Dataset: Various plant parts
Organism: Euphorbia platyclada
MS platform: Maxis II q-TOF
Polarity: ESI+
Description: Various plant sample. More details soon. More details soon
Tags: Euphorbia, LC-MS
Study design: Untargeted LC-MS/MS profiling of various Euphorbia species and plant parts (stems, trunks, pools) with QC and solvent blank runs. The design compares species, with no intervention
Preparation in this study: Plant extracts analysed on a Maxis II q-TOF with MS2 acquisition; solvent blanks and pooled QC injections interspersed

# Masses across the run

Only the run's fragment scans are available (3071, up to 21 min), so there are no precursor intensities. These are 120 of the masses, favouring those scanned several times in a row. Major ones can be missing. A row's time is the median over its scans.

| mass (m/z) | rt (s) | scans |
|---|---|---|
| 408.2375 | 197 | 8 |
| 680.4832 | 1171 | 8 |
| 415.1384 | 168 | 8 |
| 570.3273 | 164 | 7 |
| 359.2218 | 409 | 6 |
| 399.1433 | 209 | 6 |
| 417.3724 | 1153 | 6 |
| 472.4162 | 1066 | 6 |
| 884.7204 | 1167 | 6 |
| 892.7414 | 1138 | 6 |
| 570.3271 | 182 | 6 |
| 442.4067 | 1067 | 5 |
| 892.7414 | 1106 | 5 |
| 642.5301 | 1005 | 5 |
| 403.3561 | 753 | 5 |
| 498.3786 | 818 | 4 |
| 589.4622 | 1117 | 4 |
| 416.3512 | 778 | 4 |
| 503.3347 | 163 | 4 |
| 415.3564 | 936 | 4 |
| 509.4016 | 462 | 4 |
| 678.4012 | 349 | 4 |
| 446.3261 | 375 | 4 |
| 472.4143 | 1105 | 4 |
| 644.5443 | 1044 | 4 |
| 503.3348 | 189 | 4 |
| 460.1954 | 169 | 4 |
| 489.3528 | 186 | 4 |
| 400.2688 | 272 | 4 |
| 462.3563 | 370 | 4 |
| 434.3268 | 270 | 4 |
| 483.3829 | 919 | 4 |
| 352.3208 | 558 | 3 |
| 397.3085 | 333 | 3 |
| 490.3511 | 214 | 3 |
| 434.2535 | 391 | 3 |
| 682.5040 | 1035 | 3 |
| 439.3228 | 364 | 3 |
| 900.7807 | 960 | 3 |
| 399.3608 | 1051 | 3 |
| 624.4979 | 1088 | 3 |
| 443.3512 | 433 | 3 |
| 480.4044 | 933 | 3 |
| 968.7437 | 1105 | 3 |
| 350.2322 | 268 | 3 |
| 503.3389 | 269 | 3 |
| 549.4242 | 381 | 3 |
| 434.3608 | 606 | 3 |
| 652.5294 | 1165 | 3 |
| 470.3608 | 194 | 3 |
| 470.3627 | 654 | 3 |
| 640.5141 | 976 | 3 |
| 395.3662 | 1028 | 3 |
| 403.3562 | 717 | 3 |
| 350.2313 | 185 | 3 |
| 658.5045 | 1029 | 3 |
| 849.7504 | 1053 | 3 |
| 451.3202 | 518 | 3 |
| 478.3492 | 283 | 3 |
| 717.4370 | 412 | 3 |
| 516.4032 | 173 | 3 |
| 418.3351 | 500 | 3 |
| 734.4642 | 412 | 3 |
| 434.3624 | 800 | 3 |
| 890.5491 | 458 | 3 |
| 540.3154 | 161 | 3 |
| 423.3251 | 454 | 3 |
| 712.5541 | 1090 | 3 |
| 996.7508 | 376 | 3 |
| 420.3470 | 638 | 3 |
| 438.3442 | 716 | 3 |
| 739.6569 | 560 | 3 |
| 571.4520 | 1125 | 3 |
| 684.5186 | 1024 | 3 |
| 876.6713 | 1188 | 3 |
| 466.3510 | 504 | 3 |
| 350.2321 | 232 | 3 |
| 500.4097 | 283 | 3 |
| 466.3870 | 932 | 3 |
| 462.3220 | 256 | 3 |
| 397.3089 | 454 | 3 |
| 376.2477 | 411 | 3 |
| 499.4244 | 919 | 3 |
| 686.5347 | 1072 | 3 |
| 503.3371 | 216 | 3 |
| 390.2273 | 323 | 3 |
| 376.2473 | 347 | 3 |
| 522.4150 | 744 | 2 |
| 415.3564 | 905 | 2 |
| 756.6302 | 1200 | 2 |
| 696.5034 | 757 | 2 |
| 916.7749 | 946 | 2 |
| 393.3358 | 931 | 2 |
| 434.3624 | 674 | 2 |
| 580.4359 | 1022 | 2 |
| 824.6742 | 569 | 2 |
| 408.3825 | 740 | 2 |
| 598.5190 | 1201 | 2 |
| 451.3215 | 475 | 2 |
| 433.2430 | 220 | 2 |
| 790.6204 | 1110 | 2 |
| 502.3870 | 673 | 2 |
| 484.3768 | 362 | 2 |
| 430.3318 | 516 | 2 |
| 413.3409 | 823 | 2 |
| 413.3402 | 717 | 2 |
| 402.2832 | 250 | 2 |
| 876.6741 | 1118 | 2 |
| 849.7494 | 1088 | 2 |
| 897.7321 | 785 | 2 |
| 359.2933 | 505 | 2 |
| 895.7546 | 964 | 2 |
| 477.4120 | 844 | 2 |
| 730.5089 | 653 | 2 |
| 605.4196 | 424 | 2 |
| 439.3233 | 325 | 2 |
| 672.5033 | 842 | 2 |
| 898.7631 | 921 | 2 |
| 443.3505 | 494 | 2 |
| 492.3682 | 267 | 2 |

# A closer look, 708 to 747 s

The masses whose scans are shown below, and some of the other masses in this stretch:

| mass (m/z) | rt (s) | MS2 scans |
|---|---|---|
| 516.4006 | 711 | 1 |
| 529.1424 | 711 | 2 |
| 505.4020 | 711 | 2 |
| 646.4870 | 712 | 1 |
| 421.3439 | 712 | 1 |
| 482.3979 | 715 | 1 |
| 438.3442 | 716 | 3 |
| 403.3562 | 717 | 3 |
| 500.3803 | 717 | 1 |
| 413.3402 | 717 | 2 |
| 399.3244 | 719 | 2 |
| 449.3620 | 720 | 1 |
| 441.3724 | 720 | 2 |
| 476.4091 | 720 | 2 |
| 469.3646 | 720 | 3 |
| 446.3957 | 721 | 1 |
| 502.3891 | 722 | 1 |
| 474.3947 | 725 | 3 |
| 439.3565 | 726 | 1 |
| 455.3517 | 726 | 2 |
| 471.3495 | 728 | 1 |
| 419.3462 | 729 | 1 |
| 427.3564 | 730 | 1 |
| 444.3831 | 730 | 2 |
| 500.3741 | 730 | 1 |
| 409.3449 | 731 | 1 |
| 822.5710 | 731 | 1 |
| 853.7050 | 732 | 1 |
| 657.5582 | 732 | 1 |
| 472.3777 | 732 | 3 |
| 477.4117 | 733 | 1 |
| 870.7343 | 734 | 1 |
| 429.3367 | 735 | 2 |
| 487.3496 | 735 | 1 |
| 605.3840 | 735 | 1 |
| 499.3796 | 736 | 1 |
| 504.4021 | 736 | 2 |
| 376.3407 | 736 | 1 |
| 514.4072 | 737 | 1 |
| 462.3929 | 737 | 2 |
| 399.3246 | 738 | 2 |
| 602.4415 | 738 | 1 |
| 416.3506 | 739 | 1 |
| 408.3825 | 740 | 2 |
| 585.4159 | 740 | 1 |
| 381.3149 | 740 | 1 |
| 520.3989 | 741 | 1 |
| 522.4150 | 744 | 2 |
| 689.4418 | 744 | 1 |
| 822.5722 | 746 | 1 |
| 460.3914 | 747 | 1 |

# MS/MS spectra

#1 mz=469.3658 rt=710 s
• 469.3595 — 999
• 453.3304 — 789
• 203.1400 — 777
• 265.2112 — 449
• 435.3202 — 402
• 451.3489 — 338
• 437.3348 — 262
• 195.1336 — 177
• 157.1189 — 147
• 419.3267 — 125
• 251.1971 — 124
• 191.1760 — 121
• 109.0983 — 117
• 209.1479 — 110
Tentative formulas, best first: C26H49N2O5+, score 0.14. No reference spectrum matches.

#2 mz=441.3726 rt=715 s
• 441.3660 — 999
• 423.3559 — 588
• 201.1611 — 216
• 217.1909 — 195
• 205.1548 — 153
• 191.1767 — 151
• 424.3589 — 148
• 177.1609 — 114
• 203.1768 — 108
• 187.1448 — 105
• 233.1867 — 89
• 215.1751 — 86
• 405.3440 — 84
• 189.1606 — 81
Tentative formulas, best first: C25H49N2O4+, score 0.09. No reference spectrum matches.

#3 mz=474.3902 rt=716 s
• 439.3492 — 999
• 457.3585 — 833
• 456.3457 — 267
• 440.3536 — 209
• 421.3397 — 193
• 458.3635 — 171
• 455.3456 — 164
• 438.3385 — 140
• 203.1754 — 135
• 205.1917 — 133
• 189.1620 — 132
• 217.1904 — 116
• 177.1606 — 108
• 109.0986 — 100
Composition C30H52NO3+; not identified further. This scan alone may not settle the call.

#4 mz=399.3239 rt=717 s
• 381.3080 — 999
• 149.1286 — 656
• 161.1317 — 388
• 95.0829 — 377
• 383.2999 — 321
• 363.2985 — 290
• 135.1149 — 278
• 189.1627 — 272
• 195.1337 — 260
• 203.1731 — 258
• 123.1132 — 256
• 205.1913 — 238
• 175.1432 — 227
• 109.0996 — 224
Tentative formulas, best first: C22H43N2O4+, score 0.16. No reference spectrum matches.

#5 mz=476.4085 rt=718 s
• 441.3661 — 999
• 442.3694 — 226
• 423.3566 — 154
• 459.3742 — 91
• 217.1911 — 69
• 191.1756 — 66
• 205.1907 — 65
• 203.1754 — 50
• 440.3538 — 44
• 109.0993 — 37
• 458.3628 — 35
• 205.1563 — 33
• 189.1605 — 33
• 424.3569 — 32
Composition C30H54NO3+; not identified further. This scan alone may not settle the call.

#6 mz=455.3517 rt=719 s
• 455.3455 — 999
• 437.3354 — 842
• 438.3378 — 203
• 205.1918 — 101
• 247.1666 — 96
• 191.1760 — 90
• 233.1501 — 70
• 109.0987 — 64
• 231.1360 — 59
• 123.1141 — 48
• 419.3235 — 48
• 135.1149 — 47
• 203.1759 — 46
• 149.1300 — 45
Composition C30H47O3+; not identified further. This scan alone may not settle the call. (p = 0.98).
Fragment ions:
  135.1149 C10H15+
  231.1360 C15H19O2+
  247.1666 C16H23O2+
  437.3354 C30H45O2+ (loss of H2O)

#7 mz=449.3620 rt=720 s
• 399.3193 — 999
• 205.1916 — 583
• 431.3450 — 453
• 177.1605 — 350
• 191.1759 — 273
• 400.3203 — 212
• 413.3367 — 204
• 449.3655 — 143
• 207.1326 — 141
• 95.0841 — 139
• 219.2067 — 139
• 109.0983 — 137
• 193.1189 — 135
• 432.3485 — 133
Ion formula probably C28H49O4+. This scan alone may not settle the call. Much of the strong signal is not assigned to this ion.

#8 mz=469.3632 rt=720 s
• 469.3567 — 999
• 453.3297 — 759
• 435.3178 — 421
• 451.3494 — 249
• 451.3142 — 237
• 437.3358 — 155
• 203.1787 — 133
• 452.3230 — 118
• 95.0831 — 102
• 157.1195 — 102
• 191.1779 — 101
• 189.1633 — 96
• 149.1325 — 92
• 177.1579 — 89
Mass differences fit H2O to 451.3494, CH4O to 437.3358. Tentative formulas, best first: C26H49N2O5+, score 0.74. If right, neutral C26H48N2O5, [M+H]+. Assuming C26H49N2O5+: peaks explained: 453.3297 C25H45N2O5+, 451.3494 C26H47N2O4+, 437.3358 C25H45N2O4+, 435.3178 C25H43N2O4+. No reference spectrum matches.

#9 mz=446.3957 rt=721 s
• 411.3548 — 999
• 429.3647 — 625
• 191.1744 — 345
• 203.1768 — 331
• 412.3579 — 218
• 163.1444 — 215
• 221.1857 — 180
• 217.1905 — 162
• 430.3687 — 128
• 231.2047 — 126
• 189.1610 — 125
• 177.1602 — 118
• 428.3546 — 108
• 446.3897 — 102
Composition C29H52NO2+; not identified further. This scan alone may not settle the call.

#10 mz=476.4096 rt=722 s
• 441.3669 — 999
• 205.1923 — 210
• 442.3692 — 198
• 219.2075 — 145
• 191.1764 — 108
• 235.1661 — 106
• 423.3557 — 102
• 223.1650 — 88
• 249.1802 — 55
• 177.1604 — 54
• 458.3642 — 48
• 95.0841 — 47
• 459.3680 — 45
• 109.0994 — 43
Ion C30H54NO3+, likely [M+NH4]+ of C30H50O3; structure open. (p = 0.97).
Fragment ions:
  95.0841 C7H11+
  109.0994 C8H13+
  235.1661 C15H23O2+
  441.3669 C30H49O2+ (loss of H2O + NH3)

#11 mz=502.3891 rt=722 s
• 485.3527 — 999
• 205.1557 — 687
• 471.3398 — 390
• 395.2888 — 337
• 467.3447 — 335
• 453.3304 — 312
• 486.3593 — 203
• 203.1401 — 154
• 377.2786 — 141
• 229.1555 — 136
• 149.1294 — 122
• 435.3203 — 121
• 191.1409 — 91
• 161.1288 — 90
Composition C31H52NO4+; not identified further. This scan alone may not settle the call.

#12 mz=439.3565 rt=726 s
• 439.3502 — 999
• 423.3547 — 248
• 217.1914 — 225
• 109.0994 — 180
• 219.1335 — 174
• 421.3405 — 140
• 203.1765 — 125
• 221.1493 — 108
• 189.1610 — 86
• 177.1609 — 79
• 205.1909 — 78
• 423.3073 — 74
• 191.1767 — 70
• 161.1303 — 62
Tentative formulas, best first: C25H47N2O4+, score 0.08. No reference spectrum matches.

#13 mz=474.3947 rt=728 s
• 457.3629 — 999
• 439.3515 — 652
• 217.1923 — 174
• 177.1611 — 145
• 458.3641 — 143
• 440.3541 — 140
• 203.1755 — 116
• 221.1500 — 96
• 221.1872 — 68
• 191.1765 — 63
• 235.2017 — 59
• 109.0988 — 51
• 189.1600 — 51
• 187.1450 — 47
Ion C30H52NO3+, likely [M+NH4]+ of C30H48O3; structure open. (p = 0.97).
Fragment ions:
  221.1872 C15H25O+
  439.3515 C30H47O2+ (loss of H2O + NH3)
  457.3629 C30H49O3+ (loss of NH3)

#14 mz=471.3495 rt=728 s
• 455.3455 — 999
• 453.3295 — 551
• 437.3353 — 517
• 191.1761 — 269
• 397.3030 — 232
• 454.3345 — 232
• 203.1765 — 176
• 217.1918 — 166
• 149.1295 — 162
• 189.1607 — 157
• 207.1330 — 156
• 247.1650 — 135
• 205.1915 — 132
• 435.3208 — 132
Ion formula probably C30H47O4+. This scan alone may not settle the call. Much of the strong signal is not assigned to this ion.

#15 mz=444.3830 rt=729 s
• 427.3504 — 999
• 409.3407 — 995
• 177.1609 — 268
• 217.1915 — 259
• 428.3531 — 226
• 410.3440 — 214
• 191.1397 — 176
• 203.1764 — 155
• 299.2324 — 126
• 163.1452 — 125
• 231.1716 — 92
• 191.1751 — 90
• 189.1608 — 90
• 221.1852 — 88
Composition C29H50NO2+; not identified further. This scan alone may not settle the call.

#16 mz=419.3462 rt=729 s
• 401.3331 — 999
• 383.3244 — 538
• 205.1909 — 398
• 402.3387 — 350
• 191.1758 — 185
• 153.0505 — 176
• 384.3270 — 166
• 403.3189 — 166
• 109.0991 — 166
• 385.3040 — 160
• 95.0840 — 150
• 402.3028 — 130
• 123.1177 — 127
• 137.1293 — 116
Mass differences fit H2O to 401.3331, 2 H2O to 383.3244. Small ions: 123.1177 C9H15+. Tentative formulas, best first: C22H47N2O5+, score 0.35. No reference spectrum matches.

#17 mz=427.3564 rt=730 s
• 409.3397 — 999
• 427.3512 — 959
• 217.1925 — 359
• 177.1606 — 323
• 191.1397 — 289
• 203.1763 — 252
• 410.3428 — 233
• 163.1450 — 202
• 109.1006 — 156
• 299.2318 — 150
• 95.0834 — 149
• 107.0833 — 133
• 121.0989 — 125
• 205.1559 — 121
Composition C29H47O2+; not identified further. This scan alone may not settle the call.

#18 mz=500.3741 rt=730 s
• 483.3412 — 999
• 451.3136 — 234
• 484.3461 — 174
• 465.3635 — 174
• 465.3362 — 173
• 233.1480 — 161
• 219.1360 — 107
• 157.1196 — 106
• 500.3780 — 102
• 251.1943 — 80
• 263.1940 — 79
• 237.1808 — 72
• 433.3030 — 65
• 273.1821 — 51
Ion formula probably C31H50NO4+. (p = 0.57).
Fragment ions:
  219.1360 C14H19O2+
  273.1821 C18H25O2+
  465.3362 C31H45O3+ (loss of H2O + NH3)
  483.3412 C31H47O4+ (loss of NH3)
  500.3780 precursor

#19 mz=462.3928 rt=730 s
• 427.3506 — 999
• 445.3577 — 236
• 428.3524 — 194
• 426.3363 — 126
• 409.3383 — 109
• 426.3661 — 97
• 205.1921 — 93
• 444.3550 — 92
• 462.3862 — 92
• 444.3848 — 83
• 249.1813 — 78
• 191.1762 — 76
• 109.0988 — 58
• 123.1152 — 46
Tentative formulas, best first: C24H52N3O5+, score 0.35. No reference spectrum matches.

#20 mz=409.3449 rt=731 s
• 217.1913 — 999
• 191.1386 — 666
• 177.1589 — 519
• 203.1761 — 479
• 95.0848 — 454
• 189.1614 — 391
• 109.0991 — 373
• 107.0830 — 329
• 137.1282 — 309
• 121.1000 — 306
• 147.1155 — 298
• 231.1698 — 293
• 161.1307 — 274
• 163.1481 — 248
Tentative formulas, best first: C24H45N2O3+, score 0.10. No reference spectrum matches.

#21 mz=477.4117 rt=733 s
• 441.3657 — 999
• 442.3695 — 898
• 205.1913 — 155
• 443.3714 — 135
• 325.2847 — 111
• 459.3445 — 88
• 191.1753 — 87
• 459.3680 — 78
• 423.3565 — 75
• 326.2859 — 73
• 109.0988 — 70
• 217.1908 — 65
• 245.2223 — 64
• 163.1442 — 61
Ion formula probably C30H54NO3+. What was isolated is the M+1 isotope of that ion.

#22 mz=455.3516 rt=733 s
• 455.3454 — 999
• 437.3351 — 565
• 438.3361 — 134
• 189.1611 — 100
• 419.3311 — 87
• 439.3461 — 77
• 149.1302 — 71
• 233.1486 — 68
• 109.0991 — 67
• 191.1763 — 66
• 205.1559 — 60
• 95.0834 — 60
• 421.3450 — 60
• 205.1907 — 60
Composition C30H47O3+; not identified further. This scan alone may not settle the call.

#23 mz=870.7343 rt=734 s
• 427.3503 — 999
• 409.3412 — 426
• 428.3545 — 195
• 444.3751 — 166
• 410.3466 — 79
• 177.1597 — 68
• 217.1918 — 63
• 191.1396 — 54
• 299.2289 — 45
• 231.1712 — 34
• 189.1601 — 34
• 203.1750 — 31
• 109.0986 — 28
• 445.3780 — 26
Composition C58H96NO4+; not identified further. Another ion of the same compound would help confirm this. Much of the strong signal is not assigned to this ion.

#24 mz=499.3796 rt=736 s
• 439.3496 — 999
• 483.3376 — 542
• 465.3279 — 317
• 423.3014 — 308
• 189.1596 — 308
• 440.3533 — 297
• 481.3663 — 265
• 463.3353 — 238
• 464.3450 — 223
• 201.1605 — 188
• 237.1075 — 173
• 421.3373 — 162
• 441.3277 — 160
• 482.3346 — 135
Ion formula probably C32H51O4+. This scan alone may not settle the call. Much of the strong signal is not assigned to this ion.

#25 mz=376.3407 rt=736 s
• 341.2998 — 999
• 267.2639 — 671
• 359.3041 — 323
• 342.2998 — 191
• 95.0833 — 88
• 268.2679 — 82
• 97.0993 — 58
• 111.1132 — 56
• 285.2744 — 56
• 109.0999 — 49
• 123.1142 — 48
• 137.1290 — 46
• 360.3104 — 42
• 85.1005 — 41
Composition C21H46NO4+; not identified further. This scan alone may not settle the call.

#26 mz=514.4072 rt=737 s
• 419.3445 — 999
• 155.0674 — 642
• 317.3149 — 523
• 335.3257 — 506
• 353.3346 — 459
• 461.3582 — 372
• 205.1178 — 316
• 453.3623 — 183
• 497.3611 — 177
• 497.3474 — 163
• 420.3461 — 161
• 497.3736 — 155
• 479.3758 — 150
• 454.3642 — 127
Formula: undetermined. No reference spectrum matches.

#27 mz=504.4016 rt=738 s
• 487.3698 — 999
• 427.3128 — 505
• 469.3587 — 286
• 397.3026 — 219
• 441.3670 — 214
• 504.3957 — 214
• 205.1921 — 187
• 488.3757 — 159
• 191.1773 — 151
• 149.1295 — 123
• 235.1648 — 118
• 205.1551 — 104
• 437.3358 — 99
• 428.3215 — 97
Composition C31H54NO4+; not identified further. This scan alone may not settle the call.

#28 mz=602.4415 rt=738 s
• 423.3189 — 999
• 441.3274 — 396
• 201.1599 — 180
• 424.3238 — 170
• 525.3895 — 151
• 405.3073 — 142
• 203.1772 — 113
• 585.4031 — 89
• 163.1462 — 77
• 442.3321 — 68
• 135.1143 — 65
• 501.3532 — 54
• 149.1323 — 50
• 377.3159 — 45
Ion formula probably C36H60NO6+. Much of the strong signal is not assigned to this ion.

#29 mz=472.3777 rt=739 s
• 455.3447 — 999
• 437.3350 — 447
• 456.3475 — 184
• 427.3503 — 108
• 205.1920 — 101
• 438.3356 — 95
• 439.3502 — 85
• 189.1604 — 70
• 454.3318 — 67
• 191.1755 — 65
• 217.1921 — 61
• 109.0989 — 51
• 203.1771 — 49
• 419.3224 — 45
Composition C30H50NO3+; not identified further. This scan alone may not settle the call.

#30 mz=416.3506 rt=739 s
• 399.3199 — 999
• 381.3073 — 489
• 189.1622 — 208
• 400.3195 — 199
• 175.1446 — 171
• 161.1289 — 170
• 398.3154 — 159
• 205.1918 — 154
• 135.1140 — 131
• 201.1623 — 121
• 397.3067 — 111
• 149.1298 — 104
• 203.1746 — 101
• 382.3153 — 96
Ion formula probably C27H46NO2+. Another ion of the same compound would help confirm this.

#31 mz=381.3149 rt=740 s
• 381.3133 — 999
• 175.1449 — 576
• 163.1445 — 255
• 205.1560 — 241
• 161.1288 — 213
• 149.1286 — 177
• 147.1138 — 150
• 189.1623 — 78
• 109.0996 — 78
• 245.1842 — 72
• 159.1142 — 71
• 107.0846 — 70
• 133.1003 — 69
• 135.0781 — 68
Ion formula probably C27H41O+.

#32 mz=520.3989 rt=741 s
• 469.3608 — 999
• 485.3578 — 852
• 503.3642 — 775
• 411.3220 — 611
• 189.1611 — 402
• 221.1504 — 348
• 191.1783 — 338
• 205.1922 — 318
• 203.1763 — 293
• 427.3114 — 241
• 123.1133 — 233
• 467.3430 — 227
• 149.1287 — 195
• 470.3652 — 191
Ion formula probably C31H54NO5+.

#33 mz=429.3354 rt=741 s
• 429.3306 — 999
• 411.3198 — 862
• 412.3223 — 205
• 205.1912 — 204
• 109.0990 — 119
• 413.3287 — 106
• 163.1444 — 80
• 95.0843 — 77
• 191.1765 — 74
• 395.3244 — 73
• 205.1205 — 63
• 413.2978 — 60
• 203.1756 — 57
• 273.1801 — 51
Ion C28H45O3+, likely [M+H]+ of C28H44O3; structure open.

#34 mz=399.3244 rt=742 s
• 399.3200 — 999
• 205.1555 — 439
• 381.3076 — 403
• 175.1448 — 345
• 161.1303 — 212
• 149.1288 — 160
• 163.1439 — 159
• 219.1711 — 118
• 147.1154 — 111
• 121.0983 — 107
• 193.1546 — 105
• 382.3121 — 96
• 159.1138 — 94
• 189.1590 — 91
Composition C27H43O2+; not identified further. This scan alone may not settle the call. Much of the strong signal is not assigned to this ion.

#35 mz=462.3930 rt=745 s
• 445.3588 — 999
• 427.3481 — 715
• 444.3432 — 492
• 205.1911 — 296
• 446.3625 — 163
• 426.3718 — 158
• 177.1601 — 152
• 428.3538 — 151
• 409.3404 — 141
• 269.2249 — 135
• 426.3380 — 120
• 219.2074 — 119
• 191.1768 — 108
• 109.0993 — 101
Composition C29H52NO3+; not identified further. This scan alone may not settle the call.

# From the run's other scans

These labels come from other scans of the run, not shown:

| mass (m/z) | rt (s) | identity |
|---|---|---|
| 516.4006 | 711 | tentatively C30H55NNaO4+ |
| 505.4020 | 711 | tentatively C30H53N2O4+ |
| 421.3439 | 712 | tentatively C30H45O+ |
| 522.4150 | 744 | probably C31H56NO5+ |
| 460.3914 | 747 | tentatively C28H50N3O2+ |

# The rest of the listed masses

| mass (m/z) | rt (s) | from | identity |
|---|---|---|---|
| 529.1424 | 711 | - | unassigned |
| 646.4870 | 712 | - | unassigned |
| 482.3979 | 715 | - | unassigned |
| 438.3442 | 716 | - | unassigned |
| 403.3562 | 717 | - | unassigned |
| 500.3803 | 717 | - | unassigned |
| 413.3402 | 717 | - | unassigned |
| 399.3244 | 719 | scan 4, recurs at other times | unassigned (perhaps background, or a peak's tail) |
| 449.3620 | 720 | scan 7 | tentatively C28H49O4+ (the spectrum may be mixed) |
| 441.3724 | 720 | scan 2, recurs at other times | unassigned (perhaps background, or a peak's tail) |
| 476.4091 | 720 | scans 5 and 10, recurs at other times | probably C30H50O3 [M+NH4]+ (perhaps background, or a peak's tail) |
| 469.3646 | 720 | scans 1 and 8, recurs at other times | unassigned (perhaps background, or a peak's tail) |
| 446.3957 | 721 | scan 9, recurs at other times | probably C29H52NO2+ (perhaps background, or a peak's tail) |
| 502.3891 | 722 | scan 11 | probably C31H52NO4+ |
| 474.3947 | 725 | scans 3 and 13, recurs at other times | probably C30H48O3 [M+NH4]+ (perhaps background, or a peak's tail) |
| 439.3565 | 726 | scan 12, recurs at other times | unassigned (perhaps background, or a peak's tail) |
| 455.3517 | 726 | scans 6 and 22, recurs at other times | probably C30H47O3+ (perhaps background, or a peak's tail) |
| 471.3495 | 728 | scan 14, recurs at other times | tentatively C30H47O4+ (the spectrum may be mixed) (perhaps background, or a peak's tail) |
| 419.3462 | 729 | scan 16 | unassigned |
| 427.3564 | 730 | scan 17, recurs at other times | probably C29H47O2+ (perhaps background, or a peak's tail) |
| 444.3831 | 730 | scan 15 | probably C29H50NO2+ |
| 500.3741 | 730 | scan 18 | tentatively C31H50NO4+ |
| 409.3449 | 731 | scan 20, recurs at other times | unassigned (perhaps background, or a peak's tail) |
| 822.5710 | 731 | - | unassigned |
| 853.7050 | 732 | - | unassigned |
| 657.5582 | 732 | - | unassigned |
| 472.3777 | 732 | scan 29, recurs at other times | probably C30H50NO3+ (perhaps background, or a peak's tail) |
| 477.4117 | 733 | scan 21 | perhaps an isotope peak of C30H54NO3+ |
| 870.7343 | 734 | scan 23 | probably C58H96NO4+ (the spectrum may be mixed) |
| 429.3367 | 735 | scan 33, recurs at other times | probably C28H44O3 [M+H]+ (perhaps background, or a peak's tail) |
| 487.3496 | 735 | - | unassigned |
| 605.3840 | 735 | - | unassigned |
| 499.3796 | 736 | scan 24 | tentatively C32H51O4+ (the spectrum may be mixed) |
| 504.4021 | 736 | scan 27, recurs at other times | probably C31H54NO4+ (perhaps background, or a peak's tail) |
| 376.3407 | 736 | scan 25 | probably C21H46NO4+ |
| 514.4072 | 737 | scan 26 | unassigned |
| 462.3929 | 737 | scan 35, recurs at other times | probably C29H52NO3+ (perhaps background, or a peak's tail) |
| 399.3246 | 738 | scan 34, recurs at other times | probably C27H43O2+ (the spectrum may be mixed) (perhaps background, or a peak's tail) |
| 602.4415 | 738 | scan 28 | tentatively C36H60NO6+ (the spectrum may be mixed) |
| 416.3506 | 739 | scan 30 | tentatively C27H46NO2+ |
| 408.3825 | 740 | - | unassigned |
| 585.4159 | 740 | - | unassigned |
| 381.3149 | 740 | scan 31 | tentatively C27H41O+ |
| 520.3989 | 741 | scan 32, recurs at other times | tentatively C31H54NO5+ (perhaps background, or a peak's tail) |
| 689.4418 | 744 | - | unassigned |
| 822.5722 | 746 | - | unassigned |